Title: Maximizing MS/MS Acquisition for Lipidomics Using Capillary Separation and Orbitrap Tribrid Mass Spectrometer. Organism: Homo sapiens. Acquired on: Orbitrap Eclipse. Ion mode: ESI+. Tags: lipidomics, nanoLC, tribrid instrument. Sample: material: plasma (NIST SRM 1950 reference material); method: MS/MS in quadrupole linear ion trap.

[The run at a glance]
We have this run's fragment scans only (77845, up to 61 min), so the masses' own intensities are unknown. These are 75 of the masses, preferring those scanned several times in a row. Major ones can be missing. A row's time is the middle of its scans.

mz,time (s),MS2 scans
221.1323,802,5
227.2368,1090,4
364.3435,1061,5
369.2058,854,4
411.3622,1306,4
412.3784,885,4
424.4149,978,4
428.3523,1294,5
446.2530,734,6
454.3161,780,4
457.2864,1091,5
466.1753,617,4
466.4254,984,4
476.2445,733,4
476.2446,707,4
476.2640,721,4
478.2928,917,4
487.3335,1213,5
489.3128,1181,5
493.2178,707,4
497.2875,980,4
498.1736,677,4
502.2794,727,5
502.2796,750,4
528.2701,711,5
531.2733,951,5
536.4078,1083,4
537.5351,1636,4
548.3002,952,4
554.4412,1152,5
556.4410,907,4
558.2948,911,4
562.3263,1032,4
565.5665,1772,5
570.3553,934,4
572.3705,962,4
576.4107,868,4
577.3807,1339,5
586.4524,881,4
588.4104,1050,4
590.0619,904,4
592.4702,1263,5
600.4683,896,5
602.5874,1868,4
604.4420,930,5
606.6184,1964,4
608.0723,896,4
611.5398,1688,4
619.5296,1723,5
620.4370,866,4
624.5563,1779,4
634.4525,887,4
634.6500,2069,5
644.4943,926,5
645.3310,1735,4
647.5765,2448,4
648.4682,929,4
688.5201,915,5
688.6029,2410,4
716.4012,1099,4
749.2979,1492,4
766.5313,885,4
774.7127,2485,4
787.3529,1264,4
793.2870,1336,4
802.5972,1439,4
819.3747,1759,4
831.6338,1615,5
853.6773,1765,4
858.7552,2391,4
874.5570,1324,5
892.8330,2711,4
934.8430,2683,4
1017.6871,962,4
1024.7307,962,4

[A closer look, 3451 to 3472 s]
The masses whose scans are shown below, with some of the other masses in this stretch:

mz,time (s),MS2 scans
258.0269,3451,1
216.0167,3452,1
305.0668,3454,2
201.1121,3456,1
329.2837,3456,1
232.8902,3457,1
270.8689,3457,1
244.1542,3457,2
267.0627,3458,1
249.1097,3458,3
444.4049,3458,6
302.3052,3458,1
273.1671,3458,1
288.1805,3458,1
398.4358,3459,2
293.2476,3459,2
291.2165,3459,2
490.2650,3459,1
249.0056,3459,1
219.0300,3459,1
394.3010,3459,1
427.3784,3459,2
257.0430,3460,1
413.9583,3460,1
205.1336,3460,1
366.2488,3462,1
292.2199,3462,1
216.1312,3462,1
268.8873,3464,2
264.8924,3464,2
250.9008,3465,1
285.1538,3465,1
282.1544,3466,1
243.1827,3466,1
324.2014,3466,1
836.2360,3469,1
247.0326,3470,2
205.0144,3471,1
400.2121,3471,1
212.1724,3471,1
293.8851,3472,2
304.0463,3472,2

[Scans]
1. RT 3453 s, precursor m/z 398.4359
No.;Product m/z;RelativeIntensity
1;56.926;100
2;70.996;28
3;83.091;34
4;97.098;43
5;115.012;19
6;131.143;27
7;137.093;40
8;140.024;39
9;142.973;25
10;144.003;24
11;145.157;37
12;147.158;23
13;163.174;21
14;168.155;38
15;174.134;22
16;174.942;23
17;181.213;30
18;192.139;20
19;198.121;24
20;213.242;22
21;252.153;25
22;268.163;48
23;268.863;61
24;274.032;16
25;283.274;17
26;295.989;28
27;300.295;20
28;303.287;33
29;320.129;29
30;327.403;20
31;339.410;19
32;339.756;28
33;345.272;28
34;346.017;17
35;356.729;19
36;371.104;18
Formula: undetermined. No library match.

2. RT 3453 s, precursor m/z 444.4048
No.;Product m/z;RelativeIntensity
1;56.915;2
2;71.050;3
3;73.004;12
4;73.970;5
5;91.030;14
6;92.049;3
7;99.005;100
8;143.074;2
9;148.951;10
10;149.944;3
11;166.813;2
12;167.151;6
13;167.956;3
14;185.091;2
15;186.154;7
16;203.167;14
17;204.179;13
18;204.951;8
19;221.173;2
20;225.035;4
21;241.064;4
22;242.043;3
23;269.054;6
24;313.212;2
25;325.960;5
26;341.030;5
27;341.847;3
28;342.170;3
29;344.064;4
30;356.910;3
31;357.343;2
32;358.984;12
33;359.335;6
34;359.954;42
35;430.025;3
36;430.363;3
Ion formula probably C26H54NO4+. Much of the strong signal is not assigned to this ion.

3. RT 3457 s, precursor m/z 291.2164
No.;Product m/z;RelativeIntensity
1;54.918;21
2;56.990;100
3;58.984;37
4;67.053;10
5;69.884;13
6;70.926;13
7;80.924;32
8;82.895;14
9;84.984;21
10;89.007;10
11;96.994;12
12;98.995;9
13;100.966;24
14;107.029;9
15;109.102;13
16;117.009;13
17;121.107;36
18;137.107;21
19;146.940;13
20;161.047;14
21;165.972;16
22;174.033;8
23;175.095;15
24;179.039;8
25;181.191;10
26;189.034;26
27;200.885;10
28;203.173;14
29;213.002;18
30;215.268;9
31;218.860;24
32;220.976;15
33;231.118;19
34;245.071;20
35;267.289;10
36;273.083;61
Formula: undetermined. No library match.

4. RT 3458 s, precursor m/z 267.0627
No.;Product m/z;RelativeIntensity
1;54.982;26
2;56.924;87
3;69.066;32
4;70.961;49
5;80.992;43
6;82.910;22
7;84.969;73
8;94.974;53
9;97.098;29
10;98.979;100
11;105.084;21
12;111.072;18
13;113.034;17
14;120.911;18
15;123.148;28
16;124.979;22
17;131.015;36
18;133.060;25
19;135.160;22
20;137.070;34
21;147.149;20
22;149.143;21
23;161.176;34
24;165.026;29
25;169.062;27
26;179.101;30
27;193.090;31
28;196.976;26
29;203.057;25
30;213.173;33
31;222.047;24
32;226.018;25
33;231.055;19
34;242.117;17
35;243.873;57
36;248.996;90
Formula: undetermined. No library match.

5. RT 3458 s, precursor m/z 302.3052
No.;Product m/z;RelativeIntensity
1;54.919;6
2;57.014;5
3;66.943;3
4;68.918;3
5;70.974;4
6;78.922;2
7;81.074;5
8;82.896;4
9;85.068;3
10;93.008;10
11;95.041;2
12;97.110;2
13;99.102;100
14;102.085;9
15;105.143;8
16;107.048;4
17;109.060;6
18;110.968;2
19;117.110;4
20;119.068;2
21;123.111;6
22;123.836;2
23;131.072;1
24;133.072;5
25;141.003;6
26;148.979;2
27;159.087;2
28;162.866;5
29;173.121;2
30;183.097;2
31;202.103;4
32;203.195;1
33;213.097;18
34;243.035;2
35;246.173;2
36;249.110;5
Ion formula probably C18H40NO2+. Much of the strong signal is not assigned to this ion.

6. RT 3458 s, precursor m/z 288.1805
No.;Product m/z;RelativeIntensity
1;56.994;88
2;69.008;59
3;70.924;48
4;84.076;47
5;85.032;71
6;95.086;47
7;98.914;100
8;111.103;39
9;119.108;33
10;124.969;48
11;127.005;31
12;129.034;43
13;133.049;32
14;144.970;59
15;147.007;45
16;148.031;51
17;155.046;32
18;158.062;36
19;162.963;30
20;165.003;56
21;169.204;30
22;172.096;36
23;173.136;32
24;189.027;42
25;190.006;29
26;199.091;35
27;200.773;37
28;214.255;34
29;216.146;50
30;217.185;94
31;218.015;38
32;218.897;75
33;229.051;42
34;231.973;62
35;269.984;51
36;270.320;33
Formula: undetermined. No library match.

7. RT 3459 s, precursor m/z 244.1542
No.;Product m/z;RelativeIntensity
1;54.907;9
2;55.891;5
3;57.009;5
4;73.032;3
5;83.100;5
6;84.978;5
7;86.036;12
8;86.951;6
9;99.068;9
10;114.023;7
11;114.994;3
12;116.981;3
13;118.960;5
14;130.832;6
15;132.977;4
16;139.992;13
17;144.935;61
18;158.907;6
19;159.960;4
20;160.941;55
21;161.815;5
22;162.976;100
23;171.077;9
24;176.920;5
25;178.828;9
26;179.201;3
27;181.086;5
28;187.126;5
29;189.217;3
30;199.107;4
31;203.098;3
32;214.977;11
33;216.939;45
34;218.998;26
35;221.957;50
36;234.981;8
Ion formula probably C12H22NO4+. Much of the strong signal is not assigned to this ion.

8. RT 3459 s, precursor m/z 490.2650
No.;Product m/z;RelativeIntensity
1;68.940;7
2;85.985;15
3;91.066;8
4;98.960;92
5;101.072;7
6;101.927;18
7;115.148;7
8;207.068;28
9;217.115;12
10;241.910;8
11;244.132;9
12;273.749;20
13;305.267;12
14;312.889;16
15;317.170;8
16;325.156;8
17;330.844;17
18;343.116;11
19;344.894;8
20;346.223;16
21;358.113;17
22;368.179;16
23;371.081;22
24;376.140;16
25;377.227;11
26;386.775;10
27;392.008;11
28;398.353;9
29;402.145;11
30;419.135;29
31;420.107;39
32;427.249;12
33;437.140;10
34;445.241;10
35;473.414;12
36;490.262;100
Precursor loses CH3NO to 445.241. Formula: undetermined. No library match.

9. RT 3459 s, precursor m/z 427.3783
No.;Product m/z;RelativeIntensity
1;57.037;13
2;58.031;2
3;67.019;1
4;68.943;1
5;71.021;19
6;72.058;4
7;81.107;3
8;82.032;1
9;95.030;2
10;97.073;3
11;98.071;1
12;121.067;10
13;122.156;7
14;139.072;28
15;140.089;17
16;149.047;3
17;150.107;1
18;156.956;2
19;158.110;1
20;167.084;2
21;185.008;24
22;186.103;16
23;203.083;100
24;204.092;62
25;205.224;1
The ion is C26H51O4+. A better scan would help confirm this. Much of the strong signal is not assigned to this ion.

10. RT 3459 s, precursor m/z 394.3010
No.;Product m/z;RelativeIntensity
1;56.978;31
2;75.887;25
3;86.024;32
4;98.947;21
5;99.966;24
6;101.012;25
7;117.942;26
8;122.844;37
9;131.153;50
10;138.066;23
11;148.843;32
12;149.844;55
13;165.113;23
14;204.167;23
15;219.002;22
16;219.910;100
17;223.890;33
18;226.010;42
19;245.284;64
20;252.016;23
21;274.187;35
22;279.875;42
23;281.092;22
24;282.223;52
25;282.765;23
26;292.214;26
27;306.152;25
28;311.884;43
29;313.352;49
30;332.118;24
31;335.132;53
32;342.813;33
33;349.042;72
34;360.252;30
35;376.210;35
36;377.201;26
Formula: undetermined. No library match.

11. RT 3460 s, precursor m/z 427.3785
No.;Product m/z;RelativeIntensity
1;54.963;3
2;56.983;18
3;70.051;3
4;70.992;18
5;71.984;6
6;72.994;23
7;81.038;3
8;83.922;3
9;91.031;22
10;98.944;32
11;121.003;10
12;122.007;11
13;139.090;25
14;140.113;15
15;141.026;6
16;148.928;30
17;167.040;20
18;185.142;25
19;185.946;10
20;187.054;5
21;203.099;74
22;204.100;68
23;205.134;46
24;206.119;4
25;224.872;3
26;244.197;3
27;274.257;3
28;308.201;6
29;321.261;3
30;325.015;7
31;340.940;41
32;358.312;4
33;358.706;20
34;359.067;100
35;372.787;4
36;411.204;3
The ion is C26H51O4+. A better scan would help confirm this. Much of the strong signal is not assigned to this ion.

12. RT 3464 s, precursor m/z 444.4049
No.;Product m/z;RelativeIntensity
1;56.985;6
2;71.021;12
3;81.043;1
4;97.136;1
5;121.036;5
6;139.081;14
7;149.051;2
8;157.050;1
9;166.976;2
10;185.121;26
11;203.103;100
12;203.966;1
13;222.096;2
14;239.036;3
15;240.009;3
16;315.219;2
The ion is C26H54NO4+. A better scan would help confirm this. Much of the strong signal is not assigned to this ion.

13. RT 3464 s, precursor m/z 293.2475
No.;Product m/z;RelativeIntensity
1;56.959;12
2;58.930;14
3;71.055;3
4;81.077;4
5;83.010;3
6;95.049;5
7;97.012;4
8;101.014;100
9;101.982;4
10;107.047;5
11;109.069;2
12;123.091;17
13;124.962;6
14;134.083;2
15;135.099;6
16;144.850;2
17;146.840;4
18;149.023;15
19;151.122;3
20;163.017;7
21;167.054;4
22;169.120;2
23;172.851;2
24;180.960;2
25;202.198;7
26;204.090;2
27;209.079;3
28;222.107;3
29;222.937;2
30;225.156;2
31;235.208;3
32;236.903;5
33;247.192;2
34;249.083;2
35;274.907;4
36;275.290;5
Formula: undetermined. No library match.

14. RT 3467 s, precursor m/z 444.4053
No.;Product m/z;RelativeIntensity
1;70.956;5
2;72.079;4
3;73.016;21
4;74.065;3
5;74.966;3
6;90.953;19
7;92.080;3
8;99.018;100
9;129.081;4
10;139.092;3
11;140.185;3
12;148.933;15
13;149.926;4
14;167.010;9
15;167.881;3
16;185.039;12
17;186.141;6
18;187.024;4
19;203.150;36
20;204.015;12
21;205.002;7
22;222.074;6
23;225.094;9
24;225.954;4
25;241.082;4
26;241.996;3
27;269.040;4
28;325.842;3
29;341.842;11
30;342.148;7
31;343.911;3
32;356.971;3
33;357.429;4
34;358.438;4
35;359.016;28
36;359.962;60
The ion is C26H54NO4+. A better scan would help confirm this. Much of the strong signal is not assigned to this ion.

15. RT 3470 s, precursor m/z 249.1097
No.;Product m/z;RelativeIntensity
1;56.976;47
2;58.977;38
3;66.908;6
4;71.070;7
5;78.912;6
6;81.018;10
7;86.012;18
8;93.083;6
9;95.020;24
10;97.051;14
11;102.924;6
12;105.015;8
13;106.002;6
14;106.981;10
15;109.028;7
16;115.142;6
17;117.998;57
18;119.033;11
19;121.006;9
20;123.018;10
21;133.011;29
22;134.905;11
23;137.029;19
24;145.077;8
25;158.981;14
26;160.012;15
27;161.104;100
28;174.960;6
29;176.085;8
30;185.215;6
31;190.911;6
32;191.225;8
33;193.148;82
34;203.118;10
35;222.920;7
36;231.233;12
Ion formula probably C12H18NaO4+. Another ion of the same compound would help confirm this. Much of the strong signal is not assigned to this ion.

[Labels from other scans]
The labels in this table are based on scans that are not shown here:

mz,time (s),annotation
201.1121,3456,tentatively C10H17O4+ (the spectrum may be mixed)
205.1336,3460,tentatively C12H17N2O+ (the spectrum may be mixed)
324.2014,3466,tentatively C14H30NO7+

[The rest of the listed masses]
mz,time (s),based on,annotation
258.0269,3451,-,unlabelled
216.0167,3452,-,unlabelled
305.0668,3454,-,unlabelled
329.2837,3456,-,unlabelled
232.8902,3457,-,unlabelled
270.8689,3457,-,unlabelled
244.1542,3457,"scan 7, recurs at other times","tentatively C12H22NO4+ (the spectrum may be mixed) (perhaps background, or a peak's tail)"
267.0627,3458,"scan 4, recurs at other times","unlabelled (perhaps background, or a peak's tail)"
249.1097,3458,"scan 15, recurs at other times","tentatively C12H18NaO4+ (the spectrum may be mixed) (perhaps background, or a peak's tail)"
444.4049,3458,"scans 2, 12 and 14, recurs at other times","tentatively C26H54NO4+ (the spectrum may be mixed) (perhaps background, or a peak's tail)"
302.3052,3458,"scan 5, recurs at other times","tentatively C18H40NO2+ (the spectrum may be mixed) (perhaps background, or a peak's tail)"
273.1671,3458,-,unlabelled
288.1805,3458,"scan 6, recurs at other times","unlabelled (perhaps background, or a peak's tail)"
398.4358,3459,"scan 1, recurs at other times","unlabelled (perhaps background, or a peak's tail)"
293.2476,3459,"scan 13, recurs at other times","unlabelled (perhaps background, or a peak's tail)"
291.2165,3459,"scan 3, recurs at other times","unlabelled (perhaps background, or a peak's tail)"
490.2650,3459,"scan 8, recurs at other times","unlabelled (perhaps background, or a peak's tail)"
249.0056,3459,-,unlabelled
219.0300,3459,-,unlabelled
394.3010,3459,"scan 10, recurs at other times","unlabelled (perhaps background, or a peak's tail)"
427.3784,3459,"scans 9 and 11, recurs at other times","probably C26H51O4+ (the spectrum may be mixed) (perhaps background, or a peak's tail)"
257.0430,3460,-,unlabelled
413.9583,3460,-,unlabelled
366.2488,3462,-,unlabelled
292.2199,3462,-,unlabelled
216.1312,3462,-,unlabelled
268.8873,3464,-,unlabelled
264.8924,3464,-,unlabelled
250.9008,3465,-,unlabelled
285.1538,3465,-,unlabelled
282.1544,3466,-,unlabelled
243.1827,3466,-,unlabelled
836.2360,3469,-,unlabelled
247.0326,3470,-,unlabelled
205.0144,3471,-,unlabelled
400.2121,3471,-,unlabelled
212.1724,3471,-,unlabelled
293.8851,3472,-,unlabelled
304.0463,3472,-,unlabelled